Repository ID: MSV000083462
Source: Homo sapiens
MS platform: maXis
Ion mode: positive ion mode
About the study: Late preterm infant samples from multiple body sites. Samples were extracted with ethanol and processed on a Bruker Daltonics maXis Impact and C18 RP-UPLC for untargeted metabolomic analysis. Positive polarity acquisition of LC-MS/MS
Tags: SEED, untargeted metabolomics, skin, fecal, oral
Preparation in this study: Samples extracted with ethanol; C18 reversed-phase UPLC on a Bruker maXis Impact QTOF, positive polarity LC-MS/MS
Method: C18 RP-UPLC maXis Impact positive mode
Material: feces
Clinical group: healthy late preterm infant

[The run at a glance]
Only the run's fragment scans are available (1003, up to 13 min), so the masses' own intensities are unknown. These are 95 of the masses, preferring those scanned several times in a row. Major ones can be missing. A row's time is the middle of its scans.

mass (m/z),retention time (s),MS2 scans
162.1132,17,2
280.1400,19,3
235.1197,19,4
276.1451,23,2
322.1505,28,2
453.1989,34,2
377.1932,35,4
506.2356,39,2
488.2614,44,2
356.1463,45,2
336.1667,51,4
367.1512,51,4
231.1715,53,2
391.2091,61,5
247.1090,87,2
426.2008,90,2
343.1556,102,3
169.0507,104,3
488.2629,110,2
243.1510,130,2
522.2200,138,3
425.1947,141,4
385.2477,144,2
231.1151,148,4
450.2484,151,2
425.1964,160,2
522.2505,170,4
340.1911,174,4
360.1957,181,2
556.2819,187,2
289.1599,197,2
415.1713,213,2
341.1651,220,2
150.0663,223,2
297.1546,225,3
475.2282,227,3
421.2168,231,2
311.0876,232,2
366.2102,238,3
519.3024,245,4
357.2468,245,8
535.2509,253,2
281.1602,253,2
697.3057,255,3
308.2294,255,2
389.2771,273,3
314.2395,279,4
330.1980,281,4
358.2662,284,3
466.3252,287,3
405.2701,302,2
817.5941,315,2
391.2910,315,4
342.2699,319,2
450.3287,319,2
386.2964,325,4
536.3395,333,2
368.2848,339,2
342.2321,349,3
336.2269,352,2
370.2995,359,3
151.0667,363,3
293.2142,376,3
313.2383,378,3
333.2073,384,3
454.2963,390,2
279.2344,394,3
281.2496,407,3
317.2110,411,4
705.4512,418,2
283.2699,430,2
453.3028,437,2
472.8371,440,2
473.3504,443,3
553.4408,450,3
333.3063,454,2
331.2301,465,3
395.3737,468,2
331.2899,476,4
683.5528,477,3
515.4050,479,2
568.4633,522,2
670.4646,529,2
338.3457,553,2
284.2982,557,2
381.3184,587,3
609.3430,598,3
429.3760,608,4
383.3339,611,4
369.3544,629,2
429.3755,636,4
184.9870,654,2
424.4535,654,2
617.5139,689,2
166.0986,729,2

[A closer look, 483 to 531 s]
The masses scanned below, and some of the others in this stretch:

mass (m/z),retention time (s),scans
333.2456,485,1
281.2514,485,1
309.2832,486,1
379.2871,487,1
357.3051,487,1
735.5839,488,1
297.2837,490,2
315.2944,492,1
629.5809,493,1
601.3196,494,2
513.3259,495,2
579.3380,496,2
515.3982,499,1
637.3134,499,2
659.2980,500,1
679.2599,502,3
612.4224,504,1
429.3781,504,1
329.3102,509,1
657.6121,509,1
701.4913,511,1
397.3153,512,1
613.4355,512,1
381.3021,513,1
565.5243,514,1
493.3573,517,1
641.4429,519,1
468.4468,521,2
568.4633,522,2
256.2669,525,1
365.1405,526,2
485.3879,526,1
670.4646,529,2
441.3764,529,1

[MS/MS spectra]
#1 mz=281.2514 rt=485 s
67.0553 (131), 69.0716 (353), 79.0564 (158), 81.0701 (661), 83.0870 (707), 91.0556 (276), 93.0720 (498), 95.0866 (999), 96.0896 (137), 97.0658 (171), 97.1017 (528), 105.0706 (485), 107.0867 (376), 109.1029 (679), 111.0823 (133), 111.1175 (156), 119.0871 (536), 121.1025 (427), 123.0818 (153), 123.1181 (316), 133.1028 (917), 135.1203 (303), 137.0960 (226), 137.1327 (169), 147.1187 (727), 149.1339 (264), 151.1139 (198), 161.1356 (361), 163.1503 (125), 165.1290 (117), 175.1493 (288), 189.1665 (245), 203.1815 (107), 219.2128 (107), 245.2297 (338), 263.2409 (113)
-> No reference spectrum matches. No formula scored well. Losses from the precursor: H2O to 263.2409, 2 H2O to 245.2297. Fragments with one fitting formula: 81.0701 C6H9+, 67.0553 C5H7+.

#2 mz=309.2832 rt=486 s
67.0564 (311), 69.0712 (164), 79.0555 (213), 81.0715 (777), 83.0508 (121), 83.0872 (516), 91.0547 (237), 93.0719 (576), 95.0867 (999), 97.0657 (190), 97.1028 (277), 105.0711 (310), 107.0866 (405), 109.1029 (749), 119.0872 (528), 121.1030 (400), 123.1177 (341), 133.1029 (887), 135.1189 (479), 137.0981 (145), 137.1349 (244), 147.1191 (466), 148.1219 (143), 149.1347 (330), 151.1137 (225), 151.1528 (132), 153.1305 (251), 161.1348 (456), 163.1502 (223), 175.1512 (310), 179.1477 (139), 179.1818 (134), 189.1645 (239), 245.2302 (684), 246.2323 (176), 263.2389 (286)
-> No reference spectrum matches. No formula scored well. Fragments with one fitting formula: 107.0866 C8H11+, 105.0711 C8H9+, 97.0657 C6H9O+, 95.0867 C7H11+, 91.0547 C7H7+.

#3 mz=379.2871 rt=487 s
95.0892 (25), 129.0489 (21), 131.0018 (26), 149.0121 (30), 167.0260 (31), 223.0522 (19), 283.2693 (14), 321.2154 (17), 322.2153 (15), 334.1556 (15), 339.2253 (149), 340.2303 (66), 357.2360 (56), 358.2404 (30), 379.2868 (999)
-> Ion formula probably C23H39O4+. This scan alone may not settle the call.

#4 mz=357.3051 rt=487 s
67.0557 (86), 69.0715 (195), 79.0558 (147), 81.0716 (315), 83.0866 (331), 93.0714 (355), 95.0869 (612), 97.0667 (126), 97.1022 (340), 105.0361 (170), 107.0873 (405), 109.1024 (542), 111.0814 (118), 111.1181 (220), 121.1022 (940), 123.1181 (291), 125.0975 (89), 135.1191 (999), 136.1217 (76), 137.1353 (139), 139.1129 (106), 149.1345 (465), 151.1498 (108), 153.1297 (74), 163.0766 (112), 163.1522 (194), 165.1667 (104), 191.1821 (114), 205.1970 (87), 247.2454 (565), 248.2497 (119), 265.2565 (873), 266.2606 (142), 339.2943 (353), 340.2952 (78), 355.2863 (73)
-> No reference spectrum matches. No formula scored well. Losses from the precursor: H2O to 339.2943. Fragments with one fitting formula: 139.1129 C9H15O+, 125.0975 C8H13O+, 123.1181 C9H15+, 121.1022 C9H13+, 111.1181 C8H15+, 111.0814 C7H11O+, 109.1024 C8H13+, 97.1022 C7H13+, 83.0866 C6H11+.

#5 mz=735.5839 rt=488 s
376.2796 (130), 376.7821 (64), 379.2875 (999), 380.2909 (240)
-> Ion formula C42H80NaO8+; adduct and structure open. Confidence 0.95. Likely class: Glycerolipids.
Peak formulas, by exact mass: 376.2796 = C27H36O+•; 379.2875 = C23H39O4+

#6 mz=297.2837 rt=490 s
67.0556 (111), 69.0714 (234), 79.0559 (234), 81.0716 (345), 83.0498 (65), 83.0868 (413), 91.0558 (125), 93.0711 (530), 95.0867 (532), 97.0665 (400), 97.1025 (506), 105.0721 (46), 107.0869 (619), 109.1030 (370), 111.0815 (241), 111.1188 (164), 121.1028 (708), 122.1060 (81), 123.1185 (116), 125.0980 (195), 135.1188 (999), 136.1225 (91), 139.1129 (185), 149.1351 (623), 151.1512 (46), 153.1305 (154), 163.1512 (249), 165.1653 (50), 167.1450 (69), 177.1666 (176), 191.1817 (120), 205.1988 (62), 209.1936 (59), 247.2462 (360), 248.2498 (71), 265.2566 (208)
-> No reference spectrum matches. No formula scored well. Losses from the precursor: CH4O to 265.2566. Fragments with one fitting formula: 97.1025 C7H13+, 95.0867 C7H11+, 93.0711 C7H9+, 83.0498 C5H7O+.

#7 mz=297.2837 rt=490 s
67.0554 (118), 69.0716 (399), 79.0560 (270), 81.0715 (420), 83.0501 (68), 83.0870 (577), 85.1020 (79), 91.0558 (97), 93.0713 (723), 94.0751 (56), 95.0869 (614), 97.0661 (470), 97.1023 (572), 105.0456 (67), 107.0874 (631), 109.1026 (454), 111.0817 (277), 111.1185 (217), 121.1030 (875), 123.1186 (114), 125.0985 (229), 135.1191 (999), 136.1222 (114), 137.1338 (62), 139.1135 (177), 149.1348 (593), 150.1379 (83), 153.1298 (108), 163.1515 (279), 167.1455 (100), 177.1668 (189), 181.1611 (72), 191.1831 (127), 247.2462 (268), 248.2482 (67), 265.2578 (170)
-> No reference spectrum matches. No formula scored well. Losses from the precursor: CH4O to 265.2578. Fragments with one fitting formula: 97.1023 C7H13+, 97.0661 C6H9O+, 85.1020 C6H13+, 83.0501 C5H7O+.

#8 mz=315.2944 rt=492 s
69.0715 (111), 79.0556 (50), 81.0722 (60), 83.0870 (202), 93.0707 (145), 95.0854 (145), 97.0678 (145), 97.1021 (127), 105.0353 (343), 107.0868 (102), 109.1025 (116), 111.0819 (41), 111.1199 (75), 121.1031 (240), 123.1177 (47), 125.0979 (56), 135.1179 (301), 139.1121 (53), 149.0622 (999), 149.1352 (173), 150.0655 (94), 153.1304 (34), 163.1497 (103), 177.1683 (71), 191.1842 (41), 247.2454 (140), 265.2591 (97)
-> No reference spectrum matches. No formula scored well. Fragments with one fitting formula: 109.1025 C8H13+, 107.0868 C8H11+, 97.1021 C7H13+, 95.0854 C7H11+, 93.0707 C7H9+.

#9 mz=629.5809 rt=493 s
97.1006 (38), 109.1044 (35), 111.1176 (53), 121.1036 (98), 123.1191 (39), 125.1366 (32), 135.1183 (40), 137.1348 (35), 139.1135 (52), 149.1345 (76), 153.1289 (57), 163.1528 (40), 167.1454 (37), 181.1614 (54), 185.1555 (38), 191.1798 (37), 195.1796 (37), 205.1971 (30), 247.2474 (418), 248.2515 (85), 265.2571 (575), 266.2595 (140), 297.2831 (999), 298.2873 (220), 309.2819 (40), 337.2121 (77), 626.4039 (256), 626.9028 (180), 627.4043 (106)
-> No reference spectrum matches. No formula scored well. Fragments with one fitting formula: 153.1289 C10H17O+, 111.1176 C8H15+.

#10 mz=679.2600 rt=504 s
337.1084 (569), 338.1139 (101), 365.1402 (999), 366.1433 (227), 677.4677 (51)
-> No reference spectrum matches. Ranked ion formulas (unconfirmed): C28H43N2O17+, score 0.14.

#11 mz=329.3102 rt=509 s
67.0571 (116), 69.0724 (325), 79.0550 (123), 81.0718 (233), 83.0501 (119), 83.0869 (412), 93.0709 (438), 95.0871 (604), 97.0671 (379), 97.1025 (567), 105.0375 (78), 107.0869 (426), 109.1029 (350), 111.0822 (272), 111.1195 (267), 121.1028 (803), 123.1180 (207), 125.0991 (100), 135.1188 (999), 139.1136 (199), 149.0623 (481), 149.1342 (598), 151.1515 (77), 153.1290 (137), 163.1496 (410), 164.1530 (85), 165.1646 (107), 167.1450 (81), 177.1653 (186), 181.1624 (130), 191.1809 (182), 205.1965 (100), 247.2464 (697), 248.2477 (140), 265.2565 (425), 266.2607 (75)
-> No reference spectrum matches. No formula scored well. Fragments with one fitting formula: 123.1180 C9H15+, 97.1025 C7H13+, 93.0709 C7H9+, 83.0501 C5H7O+, 79.0550 C6H7+.

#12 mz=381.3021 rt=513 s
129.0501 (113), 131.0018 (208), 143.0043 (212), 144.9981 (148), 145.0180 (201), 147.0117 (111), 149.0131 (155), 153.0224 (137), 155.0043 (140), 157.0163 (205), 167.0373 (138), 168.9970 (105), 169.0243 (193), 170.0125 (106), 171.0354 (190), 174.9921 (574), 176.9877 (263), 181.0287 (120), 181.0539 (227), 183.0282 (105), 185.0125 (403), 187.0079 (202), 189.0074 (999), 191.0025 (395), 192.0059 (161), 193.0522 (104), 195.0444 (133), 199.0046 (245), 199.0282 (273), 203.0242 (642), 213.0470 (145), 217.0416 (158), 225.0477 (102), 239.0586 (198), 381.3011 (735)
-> Ion formula probably C21H42NaO4+. Another ion of the same compound would help confirm this. Much of the strong signal is not assigned to this ion.

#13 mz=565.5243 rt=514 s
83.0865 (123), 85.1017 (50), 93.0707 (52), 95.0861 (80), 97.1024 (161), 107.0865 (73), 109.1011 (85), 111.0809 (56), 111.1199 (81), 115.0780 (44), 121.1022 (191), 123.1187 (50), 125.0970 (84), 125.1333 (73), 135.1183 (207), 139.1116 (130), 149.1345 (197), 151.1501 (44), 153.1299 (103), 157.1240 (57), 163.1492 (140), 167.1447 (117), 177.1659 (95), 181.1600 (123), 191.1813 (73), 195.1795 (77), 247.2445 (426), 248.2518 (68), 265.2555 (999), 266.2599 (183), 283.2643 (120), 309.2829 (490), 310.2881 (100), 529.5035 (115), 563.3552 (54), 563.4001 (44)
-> Ion formula C36H69O4+; adduct and structure open.

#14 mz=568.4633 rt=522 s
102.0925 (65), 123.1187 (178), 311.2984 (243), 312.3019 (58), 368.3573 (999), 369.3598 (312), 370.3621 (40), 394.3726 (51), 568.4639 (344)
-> Ion formula probably C33H62NO6+. This scan alone may not settle the call. Much of the strong signal is not assigned to this ion.

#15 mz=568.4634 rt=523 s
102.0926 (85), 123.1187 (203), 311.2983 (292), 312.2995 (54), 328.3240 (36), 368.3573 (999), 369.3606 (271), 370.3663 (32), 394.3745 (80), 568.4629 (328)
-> Ion formula probably C33H62NO6+. This scan alone may not settle the call. Much of the strong signal is not assigned to this ion.

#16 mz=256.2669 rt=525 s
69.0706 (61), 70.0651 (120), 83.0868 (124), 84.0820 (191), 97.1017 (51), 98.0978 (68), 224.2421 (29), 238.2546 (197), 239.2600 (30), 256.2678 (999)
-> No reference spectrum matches. No formula scored well.

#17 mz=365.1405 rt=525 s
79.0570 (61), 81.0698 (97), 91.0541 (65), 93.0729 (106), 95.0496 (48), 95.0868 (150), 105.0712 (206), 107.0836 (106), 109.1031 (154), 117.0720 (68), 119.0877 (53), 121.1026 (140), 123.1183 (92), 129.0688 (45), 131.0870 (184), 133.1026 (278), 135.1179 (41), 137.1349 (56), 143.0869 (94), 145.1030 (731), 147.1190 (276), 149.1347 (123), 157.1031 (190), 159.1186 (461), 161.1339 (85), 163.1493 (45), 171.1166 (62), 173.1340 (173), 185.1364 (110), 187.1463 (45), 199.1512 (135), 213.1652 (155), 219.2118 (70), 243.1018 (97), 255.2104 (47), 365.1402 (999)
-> Ion formula probably C20H22NaO5+. This scan alone may not settle the call. Confidence 0.76.
Peak formulas, by exact mass: 81.0698 = C6H9+; 91.0541 = C7H7+; 95.0496 = C6H7O+; 95.0868 = C7H11+; 105.0712 = C8H9+; 121.1026 = C9H13+; 123.1183 = C9H15+; 131.0870 = C10H11+; 133.1026 = C10H13+; 135.1179 = C10H15+; 143.0869 = C11H11+; 145.1030 = C11H13+; 157.1031 = C12H13+; 159.1186 = C12H15+; 161.1339 = C12H17+; 163.1493 = C12H19+; 173.1340 = C13H17+; 213.1652 = C16H21+; 365.1402 = C20H22NaO5+ (precursor)

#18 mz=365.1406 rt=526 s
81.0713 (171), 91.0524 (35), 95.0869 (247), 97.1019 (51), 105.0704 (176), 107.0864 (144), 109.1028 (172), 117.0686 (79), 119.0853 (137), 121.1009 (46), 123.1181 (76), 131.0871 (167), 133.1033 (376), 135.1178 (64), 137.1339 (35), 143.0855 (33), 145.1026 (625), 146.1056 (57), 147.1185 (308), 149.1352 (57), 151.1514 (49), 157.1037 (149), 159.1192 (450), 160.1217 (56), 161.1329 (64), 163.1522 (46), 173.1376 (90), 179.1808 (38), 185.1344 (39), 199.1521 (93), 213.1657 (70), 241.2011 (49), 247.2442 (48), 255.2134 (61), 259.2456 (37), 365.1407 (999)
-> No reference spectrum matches. No formula scored well. Fragments with one fitting formula: 161.1329 C12H17+, 145.1026 C11H13+, 137.1339 C10H17+, 135.1178 C10H15+, 123.1181 C9H15+, 107.0864 C8H11+, 105.0704 C8H9+, 97.1019 C7H13+.

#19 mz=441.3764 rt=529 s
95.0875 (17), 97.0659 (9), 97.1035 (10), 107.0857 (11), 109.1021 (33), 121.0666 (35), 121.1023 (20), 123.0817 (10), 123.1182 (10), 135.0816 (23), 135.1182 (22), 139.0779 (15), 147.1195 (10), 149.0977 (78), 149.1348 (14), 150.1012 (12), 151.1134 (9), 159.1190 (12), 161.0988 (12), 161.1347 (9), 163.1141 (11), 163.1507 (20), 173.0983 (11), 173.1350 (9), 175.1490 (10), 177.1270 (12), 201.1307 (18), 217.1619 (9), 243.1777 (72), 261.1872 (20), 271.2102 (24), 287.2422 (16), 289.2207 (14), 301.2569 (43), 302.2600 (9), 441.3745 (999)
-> Ion formula probably C30H49O2+.

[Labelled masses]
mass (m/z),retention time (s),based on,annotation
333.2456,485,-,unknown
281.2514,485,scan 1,unknown
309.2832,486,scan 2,unknown
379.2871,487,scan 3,tentatively C23H39O4+
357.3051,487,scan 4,unknown
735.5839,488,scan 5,C42H80NaO8+
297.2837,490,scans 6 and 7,unknown
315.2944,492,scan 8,unknown
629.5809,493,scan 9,unknown
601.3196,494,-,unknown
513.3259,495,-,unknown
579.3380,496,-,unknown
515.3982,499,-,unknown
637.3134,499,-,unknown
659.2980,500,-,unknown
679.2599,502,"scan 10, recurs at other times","unknown (perhaps background, or a peak's tail)"
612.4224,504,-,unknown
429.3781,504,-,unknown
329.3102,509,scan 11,unknown
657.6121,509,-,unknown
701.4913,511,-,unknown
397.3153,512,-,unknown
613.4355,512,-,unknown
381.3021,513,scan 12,tentatively C21H42NaO4+ (the spectrum may be mixed)
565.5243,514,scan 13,probably C36H69O4+
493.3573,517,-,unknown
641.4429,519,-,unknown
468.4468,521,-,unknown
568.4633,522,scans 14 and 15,tentatively C33H62NO6+ (the spectrum may be mixed)
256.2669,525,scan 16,unknown
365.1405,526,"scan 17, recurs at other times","tentatively C20H22NaO5+ (perhaps background, or a peak's tail)"
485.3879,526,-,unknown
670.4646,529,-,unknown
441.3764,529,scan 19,tentatively C30H49O2+